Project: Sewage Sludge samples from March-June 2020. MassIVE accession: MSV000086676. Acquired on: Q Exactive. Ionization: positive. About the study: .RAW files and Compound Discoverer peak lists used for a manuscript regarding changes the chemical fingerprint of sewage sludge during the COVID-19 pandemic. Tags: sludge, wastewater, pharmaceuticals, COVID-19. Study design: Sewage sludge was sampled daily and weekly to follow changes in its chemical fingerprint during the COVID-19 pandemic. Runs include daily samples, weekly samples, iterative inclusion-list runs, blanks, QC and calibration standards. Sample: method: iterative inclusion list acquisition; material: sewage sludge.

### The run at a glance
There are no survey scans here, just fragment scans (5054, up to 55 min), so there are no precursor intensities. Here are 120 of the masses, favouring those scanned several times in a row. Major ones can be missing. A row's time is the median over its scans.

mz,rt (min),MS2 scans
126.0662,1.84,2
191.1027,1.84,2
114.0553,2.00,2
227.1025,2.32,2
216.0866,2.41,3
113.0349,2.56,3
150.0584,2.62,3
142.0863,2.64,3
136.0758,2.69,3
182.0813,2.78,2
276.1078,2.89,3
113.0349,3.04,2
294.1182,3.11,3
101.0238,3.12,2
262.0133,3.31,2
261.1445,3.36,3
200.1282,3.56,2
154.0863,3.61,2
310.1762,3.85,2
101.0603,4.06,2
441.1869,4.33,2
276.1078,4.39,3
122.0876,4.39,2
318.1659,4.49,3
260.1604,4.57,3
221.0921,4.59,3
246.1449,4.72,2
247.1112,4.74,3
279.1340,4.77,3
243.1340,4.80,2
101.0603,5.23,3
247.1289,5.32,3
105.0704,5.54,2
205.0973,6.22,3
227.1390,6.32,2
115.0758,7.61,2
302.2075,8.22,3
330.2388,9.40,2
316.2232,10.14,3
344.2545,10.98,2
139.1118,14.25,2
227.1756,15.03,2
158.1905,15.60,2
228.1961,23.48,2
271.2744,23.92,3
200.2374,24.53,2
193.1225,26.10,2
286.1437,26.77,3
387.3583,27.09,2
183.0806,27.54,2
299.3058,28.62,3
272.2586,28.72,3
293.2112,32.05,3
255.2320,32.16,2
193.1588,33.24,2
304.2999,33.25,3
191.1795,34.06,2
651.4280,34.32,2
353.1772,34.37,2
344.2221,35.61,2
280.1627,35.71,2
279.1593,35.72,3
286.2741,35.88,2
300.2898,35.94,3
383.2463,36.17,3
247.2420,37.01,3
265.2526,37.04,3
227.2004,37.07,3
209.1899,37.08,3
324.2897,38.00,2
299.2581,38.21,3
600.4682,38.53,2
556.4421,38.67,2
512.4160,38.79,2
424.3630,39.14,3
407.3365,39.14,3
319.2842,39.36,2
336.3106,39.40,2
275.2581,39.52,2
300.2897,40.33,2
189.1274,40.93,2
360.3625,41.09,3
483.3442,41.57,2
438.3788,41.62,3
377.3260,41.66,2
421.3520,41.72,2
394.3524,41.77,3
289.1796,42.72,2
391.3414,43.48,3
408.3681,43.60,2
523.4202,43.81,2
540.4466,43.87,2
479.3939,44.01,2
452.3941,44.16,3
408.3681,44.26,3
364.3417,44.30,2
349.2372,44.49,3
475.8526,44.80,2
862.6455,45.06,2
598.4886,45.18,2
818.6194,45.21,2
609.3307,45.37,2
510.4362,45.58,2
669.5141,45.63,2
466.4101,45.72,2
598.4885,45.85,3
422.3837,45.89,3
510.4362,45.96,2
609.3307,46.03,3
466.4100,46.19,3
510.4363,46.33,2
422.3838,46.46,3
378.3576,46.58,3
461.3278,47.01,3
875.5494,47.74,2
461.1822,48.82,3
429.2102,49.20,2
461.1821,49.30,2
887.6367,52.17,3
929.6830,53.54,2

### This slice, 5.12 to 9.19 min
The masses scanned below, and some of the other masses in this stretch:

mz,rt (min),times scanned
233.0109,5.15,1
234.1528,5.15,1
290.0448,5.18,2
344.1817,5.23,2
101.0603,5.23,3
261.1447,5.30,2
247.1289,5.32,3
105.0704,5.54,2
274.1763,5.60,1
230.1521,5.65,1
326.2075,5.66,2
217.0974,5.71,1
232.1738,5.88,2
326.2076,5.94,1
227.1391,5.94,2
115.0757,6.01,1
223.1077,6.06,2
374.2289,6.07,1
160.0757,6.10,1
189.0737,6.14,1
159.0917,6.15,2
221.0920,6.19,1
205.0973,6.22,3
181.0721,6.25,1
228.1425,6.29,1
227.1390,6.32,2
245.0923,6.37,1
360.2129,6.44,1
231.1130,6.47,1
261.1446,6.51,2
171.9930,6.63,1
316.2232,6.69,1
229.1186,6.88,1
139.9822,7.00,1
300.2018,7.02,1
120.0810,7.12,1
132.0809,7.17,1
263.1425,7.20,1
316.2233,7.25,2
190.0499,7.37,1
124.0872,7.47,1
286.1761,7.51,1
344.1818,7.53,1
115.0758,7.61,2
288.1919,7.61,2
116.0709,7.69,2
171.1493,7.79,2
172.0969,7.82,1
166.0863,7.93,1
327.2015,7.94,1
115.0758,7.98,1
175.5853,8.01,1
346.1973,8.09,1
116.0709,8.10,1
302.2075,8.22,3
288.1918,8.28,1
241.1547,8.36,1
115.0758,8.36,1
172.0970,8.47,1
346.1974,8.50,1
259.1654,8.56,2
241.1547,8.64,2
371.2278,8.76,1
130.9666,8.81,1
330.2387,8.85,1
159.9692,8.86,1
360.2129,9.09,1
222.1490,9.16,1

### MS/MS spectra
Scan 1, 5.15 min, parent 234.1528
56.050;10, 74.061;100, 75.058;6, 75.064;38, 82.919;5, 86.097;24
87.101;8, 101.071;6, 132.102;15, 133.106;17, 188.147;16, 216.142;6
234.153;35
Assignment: [M+H]+ of C10H20N2O4; a weak lead is Ile-Thr, CCC(C)C(N)C(=O)NC(C(=O)O)C(C)O or something close to it. Likely class: Carboxylic acids and derivatives. The selected precursor is its M+1 isotope peak.

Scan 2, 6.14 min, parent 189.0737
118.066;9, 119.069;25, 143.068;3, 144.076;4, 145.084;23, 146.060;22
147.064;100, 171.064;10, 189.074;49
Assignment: Reads as siloxane background ion.

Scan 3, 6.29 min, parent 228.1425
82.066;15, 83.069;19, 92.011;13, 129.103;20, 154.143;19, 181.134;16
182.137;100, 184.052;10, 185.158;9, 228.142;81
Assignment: The ion is C11H19N2O3+. The selected precursor is its M+1 isotope peak.

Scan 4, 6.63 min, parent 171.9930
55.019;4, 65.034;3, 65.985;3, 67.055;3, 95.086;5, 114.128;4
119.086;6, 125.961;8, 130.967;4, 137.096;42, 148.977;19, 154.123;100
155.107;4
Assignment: Reads as inorganic or metal-containing ion. This scan alone may not settle the call.

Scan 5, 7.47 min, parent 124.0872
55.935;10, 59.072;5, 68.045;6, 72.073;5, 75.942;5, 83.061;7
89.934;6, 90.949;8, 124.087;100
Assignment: Reads as inorganic or metal-containing ion. This scan alone may not settle the call.

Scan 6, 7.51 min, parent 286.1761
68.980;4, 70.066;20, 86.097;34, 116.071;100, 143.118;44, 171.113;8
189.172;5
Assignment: [M+H]+ of C13H23N3O4; a weak lead is Ala-Val-Pro, CC(N)C(=O)NC(C(=O)N1CCCC1C(=O)O)C(C)C or something close to it. Likely class: Carboxylic acids and derivatives.
Peaks: 171.113 C8H15N2O2+; 143.118 C7H15N2O+; 116.071 C5H10NO2+; 86.097 C5H12N+; 70.066 C4H8N+

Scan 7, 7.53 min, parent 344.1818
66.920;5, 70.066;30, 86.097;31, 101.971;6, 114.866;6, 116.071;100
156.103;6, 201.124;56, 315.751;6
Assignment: [M+H]+ of C15H25N3O6; a weak lead is Asp-Ile-Pro, CCC(C)C(NC(=O)C(N)CC(=O)O)C(=O)N1CCCC1C(=O)O or something close to it. Likely class: Carboxylic acids and derivatives.
Peaks: 201.124 C9H17N2O3+; 156.103 C8H14NO2+; 116.071 C5H10NO2+; 86.097 C5H12N+; 70.066 C4H8N+

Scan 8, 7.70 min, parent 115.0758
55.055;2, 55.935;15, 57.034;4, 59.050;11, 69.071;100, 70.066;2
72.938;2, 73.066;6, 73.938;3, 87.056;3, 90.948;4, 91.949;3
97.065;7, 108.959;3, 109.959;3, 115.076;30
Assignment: C6H11O2+; most likely C6H10O2 as [M+H]+. No structure assigned. Likely class: Lactones.
Peaks: 115.076 C6H11O2+ (precursor); 97.065 C6H9O+ (H2O lost); 73.066 C4H9O+ (C2H2O lost); 69.071 C5H9+ (CH2O2 lost); 59.050 C3H7O+ (C3H4O lost); 57.034 C3H5O+ (C3H6O lost)
Ranked candidates for C6H10O2 [M+H]+: Caprolactone, O=C1CCCCCO1, p=0.35; something else, p=0.65

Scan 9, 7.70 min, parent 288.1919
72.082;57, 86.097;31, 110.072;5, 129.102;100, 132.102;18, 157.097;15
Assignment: C13H26N3O4+; most likely C13H25N3O4 as [M+H]+. No structure assigned. Likely class: Carboxylic acids and derivatives.
Peaks: 157.097 C7H13N2O2+; 132.102 C6H14NO2+; 129.102 C6H13N2O+; 110.072 C5H8N3+; 86.097 C5H12N+; 72.082 C4H10N+
Ranked candidates for C13H25N3O4 [M+H]+: Gly-Val-Leu, CC(C)CC(NC(=O)C(NC(=O)CN)C(C)C)C(=O)O, p=0.32; Gly-Val-Ile, CCC(C)C(NC(=O)C(NC(=O)CN)C(C)C)C(=O)O, p=0.07; something else, p=0.61

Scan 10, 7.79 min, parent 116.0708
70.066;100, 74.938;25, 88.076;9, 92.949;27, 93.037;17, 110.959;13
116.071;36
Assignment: C5H10NO2+; most likely C5H9NO2 as [M+H]+. No structure assigned.
Peaks: 116.071 C5H10NO2+ (precursor); 88.076 C4H10NO+ (CO lost); 70.066 C4H8N+ (CH2O2 lost)
Ranked candidates for C5H9NO2 [M+H]+: Proline, O=C(O)C1CCCN1, p=0.39; something else, p=0.61

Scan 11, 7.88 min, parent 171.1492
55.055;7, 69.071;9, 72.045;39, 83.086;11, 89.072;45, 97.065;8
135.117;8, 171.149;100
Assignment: C9H19N2O+; most likely C9H18N2O as [M+H]+. No structure assigned.
Peaks: 171.149 C9H19N2O+ (precursor); 97.065 C6H9O+ (C3H10N2 lost); 89.072 C3H9N2O+ (C6H10 lost); 83.086 C6H11+ (C3H8N2O lost); 72.045 C3H6NO+ (C6H13N lost); 69.071 C5H9+; 55.055 C4H7+
Ranked candidates for C9H18N2O [M+H]+: 3-Cyclohexyl-1,1-dimethylurea, CN(C)C(=O)NC1CCCCC1, p=0.49; something else, p=0.51

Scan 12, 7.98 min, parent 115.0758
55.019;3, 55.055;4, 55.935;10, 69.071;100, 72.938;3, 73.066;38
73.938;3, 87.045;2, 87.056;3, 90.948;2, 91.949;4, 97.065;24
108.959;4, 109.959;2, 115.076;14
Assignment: C6H11O2+; most likely C6H10O2 as [M+H]+. No structure assigned. Likely class: Lactones.
Peaks: 115.076 C6H11O2+ (precursor); 97.065 C6H9O+ (H2O lost); 73.066 C4H9O+ (C2H2O lost); 69.071 C5H9+ (CH2O2 lost); 55.055 C4H7+ (C2H4O2 lost)
Ranked candidates for C6H10O2 [M+H]+: Caprolactone, O=C1CCCCCO1, p=0.35; something else, p=0.65

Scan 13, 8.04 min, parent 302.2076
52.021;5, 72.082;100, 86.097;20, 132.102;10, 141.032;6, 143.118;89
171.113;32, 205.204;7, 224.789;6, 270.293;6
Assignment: C14H28N3O4+; most likely C14H27N3O4 as [M+H]+. No structure assigned.
Peaks: 171.113 C8H15N2O2+; 143.118 C7H15N2O+; 132.102 C6H14NO2+; 86.097 C5H12N+; 72.082 C4H10N+
Ranked candidates for C14H27N3O4 [M+H]+: Ala-Val-Ile, CCC(C)C(NC(=O)C(NC(=O)C(C)N)C(C)C)C(=O)O, p=0.17; Ala-Val-Leu, CC(C)CC(NC(=O)C(NC(=O)C(C)N)C(C)C)C(=O)O, p=0.12; something else, p=0.71

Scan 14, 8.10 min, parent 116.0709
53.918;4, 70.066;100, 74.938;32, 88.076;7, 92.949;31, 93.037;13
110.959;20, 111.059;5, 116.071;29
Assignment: [M+H]+ of C5H9NO2: Proline, O=C(O)C1CCCN1. Likely class: Carboxylic acids and derivatives.
Peaks: 116.071 C5H10NO2+ (precursor); 88.076 C4H10NO+ (CO lost); 70.066 C4H8N+ pyrrolinium (proline/pyrrolidine immonium)
Ranked candidates for C5H9NO2 [M+H]+: Proline, O=C(O)C1CCCN1, p=0.97; something else, p=0.03

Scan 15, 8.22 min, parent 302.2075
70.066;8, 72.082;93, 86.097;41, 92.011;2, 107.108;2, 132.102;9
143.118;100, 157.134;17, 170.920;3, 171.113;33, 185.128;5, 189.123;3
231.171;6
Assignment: C14H28N3O4+; most likely C14H27N3O4 as [M+H]+. No structure assigned.
Peaks: 231.171 C11H23N2O3+ (C3H5NO lost); 185.128 C9H17N2O2+; 171.113 C8H15N2O2+; 157.134 C8H17N2O+; 143.118 C7H15N2O+; 132.102 C6H14NO2+; 86.097 C5H12N+; 72.082 C4H10N+; 70.066 C4H8N+
Ranked candidates for C14H27N3O4 [M+H]+: Ala-Val-Ile, CCC(C)C(NC(=O)C(NC(=O)C(C)N)C(C)C)C(=O)O, p=0.18; Ala-Val-Leu, CC(C)CC(NC(=O)C(NC(=O)C(C)N)C(C)C)C(=O)O, p=0.12; something else, p=0.70

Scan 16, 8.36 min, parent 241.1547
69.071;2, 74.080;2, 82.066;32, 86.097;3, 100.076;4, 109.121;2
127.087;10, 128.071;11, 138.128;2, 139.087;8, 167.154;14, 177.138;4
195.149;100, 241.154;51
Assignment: C12H21N2O3+; most likely C12H20N2O3 as [M+H]+. No structure assigned. Likely class: Carboxylic acids and derivatives.
Peaks: 241.154 C12H21N2O3+ (precursor); 195.149 C11H19N2O+ (CH2O2 lost); 167.154 C10H19N2+ (C2H2O3 lost); 139.087 C7H11N2O+; 128.071 C6H10NO2+; 127.087 C6H11N2O+; 82.066 C5H8N+
Ranked candidates for C12H20N2O3 [M+H]+: CCC(C)C(NC(=O)C1=NCCCC1)C(=O)O (in silico), p=0.13; CC(C)CC(NC(=O)C1=NCCCC1)C(=O)O (in silico), p=0.05; CCC(C)C(NC(=O)C(C)=C1CNC1)C(=O)O, p=0.03; something else, p=0.79

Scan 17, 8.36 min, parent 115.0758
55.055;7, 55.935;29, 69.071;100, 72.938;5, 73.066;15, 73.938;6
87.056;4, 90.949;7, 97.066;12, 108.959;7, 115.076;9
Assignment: C6H11O2+; most likely C6H10O2 as [M+H]+. No structure assigned. Likely class: Lactones.
Peaks: 115.076 C6H11O2+ (precursor); 97.066 C6H9O+ (H2O lost); 73.066 C4H9O+ (C2H2O lost); 69.071 C5H9+ (CH2O2 lost); 55.055 C4H7+ (C2H4O2 lost)
Ranked candidates for C6H10O2 [M+H]+: Caprolactone, O=C1CCCCCO1, p=0.35; something else, p=0.65

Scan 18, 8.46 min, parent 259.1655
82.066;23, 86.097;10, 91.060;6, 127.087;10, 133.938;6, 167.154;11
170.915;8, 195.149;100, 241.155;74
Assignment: C12H23N2O4+; most likely C12H22N2O4 as [M+H]+. No structure assigned. Likely class: Carboxylic acids and derivatives.
Peaks: 241.155 C12H21N2O3+ (H2O lost); 195.149 C11H19N2O+ (CH2O2 + H2O lost); 167.154 C10H19N2+ (C2H4O4 lost); 127.087 C6H11N2O+; 86.097 C5H12N+; 82.066 C5H8N+

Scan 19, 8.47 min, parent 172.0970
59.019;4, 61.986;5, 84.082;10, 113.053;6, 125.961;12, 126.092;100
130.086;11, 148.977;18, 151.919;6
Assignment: C8H14NO3+; most likely C8H13NO3 as [M+H]+. No structure assigned.
Peaks: 130.086 C6H12NO2+ (C2H2O lost); 126.092 C7H12NO+ (CH2O2 lost); 84.082 C5H10N+ (C3H4O3 lost)

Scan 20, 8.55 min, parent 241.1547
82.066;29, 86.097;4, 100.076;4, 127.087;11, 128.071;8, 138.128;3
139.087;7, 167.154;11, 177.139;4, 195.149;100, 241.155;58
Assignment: C12H21N2O3+; most likely C12H20N2O3 as [M+H]+. No structure assigned. Likely class: Carboxylic acids and derivatives.
Peaks: 241.155 C12H21N2O3+ (precursor); 195.149 C11H19N2O+ (CH2O2 lost); 177.139 C11H17N2+ (CH2O2 + H2O lost); 167.154 C10H19N2+ (C2H2O3 lost); 139.087 C7H11N2O+; 128.071 C6H10NO2+; 127.087 C6H11N2O+; 100.076 C5H10NO+; 86.097 C5H12N+; 82.066 C5H8N+
Ranked candidates for C12H20N2O3 [M+H]+: CCC(C)C(NC(=O)C1=NCCCC1)C(=O)O (in silico), p=0.13; CC(C)CC(NC(=O)C1=NCCCC1)C(=O)O (in silico), p=0.05; CCC(C)C(NC(=O)C(C)=C1CNC1)C(=O)O, p=0.03; something else, p=0.79

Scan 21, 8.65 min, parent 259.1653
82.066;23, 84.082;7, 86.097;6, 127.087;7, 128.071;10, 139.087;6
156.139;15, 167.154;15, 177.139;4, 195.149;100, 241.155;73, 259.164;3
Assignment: C12H23N2O4+; most likely C12H22N2O4 as [M+H]+. No structure assigned. Likely class: Carboxylic acids and derivatives.
Peaks: 259.164 C12H23N2O4+ (precursor); 195.149 C11H19N2O+ (CH2O2 + H2O lost); 167.154 C10H19N2+ (C2H4O4 lost); 156.139 C9H18NO+; 139.087 C7H11N2O+; 128.071 C6H10NO2+; 127.087 C6H11N2O+; 86.097 C5H12N+; 84.082 C5H10N+; 82.066 C5H8N+

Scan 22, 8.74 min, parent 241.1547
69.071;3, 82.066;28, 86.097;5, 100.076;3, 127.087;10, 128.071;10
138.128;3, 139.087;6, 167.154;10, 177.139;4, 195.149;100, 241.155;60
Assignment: C12H21N2O3+; most likely C12H20N2O3 as [M+H]+. No structure assigned. Likely class: Carboxylic acids and derivatives.
Peaks: 241.155 C12H21N2O3+ (precursor); 195.149 C11H19N2O+ (CH2O2 lost); 167.154 C10H19N2+ (C2H2O3 lost); 139.087 C7H11N2O+; 128.071 C6H10NO2+; 127.087 C6H11N2O+; 86.097 C5H12N+; 82.066 C5H8N+
Ranked candidates for C12H20N2O3 [M+H]+: CCC(C)C(NC(=O)C1=NCCCC1)C(=O)O (in silico), p=0.13; CC(C)CC(NC(=O)C1=NCCCC1)C(=O)O (in silico), p=0.05; CCC(C)C(NC(=O)C(C)=C1CNC1)C(=O)O, p=0.03; something else, p=0.79

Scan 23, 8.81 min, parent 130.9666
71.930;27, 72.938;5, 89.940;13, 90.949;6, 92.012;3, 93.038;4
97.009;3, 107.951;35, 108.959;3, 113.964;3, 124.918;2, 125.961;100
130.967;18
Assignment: Reads as inorganic or metal-containing ion.

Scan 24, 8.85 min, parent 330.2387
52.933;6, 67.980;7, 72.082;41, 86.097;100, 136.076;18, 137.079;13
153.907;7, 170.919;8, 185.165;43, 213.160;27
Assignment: C16H32N3O4+; most likely C16H31N3O4 as [M+H]+. No structure assigned.
Peaks: 185.165 C10H21N2O+; 136.076 C8H10NO+; 86.097 C5H12N+; 72.082 C4H10N+
Ranked candidates for C16H31N3O4 [M+H]+: Leu-Val-Val, CC(C)CC(N)C(=O)NC(C(=O)NC(C(=O)O)C(C)C)C(C)C, p=0.11; Ile-Val-Val, CCC(C)C(N)C(=O)NC(C(=O)NC(C(=O)O)C(C)C)C(C)C, p=0.05; Val-Ile-Val, CCC(C)C(NC(=O)C(N)C(C)C)C(=O)NC(C(=O)O)C(C)C, p=0.05; Val-Leu-Val, CC(C)CC(NC(=O)C(N)C(C)C)C(=O)NC(C(=O)O)C(C)C, p=0.03; something else, p=0.76

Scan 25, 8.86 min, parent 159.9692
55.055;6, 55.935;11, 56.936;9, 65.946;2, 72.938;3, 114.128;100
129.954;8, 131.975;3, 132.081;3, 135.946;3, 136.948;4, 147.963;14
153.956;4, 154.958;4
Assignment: Reads as inorganic or metal-containing ion.

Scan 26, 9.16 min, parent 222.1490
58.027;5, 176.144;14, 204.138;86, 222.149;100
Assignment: The ion is C13H20NO2+. This scan alone may not settle the call.

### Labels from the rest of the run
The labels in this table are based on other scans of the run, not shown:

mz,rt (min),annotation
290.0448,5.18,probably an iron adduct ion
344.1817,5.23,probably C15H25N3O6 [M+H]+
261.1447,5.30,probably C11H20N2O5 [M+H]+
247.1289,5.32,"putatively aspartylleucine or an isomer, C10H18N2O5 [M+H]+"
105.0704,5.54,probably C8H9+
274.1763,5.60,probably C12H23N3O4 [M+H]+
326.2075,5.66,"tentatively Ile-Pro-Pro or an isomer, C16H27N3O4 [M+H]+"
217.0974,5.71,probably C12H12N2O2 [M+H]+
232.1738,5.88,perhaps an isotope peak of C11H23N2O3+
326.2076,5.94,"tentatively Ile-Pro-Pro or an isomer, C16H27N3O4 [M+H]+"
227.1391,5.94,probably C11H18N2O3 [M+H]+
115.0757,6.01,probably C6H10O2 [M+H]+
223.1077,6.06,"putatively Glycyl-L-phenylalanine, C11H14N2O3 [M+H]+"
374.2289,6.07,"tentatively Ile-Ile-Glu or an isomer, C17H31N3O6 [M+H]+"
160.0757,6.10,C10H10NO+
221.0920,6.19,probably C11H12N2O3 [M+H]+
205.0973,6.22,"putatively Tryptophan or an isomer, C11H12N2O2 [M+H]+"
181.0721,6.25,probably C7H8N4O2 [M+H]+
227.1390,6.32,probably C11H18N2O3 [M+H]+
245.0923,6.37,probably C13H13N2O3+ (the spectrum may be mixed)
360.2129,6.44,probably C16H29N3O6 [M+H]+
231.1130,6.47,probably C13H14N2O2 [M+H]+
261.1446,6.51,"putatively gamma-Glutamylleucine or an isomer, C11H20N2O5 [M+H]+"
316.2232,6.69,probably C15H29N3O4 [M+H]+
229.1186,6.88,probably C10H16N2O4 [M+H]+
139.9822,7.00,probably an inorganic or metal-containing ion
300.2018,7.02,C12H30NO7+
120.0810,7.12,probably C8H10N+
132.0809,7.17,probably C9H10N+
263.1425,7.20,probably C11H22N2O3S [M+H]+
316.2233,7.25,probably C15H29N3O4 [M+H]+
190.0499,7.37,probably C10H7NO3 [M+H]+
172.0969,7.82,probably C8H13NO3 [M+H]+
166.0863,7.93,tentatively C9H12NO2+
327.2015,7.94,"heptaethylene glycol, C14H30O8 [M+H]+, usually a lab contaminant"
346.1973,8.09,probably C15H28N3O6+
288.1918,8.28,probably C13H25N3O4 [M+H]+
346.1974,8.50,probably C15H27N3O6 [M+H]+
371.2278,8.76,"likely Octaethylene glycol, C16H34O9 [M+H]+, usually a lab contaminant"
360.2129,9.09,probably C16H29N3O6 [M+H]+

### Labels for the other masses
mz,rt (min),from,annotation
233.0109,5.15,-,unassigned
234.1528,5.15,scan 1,perhaps an isotope peak of C10H21N2O4+
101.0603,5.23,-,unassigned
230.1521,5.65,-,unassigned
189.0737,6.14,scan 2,probably a siloxane background ion
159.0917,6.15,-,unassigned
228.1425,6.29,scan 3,perhaps an isotope peak of C11H19N2O3+
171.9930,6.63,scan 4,probably an inorganic or metal-containing ion
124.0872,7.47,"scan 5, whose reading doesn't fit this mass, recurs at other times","unassigned (perhaps background, or a peak's tail)"
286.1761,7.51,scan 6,"tentatively Ala-Val-Pro or an isomer, C13H23N3O4 [M+H]+"
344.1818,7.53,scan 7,"tentatively Asp-Ile-Pro or an isomer, C15H25N3O6 [M+H]+"
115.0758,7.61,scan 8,probably C6H10O2 [M+H]+
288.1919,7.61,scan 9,probably C13H25N3O4 [M+H]+
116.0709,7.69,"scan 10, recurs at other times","probably C5H9NO2 [M+H]+ (perhaps background, or a peak's tail)"
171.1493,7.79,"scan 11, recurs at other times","probably C9H18N2O [M+H]+ (perhaps background, or a peak's tail)"
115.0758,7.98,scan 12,probably C6H10O2 [M+H]+
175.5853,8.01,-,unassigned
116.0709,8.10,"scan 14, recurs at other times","Proline, C5H9NO2 [M+H]+ (perhaps background, or a peak's tail)"
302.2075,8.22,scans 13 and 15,probably C14H27N3O4 [M+H]+
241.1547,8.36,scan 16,probably C12H20N2O3 [M+H]+
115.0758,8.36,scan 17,probably C6H10O2 [M+H]+
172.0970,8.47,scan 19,probably C8H13NO3 [M+H]+
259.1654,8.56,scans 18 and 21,probably C12H22N2O4 [M+H]+
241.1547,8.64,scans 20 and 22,probably C12H20N2O3 [M+H]+
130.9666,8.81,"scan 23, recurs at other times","probably an inorganic or metal-containing ion (perhaps background, or a peak's tail)"
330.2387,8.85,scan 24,probably C16H31N3O4 [M+H]+
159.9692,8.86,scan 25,probably an inorganic or metal-containing ion
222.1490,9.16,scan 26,probably C13H20NO2+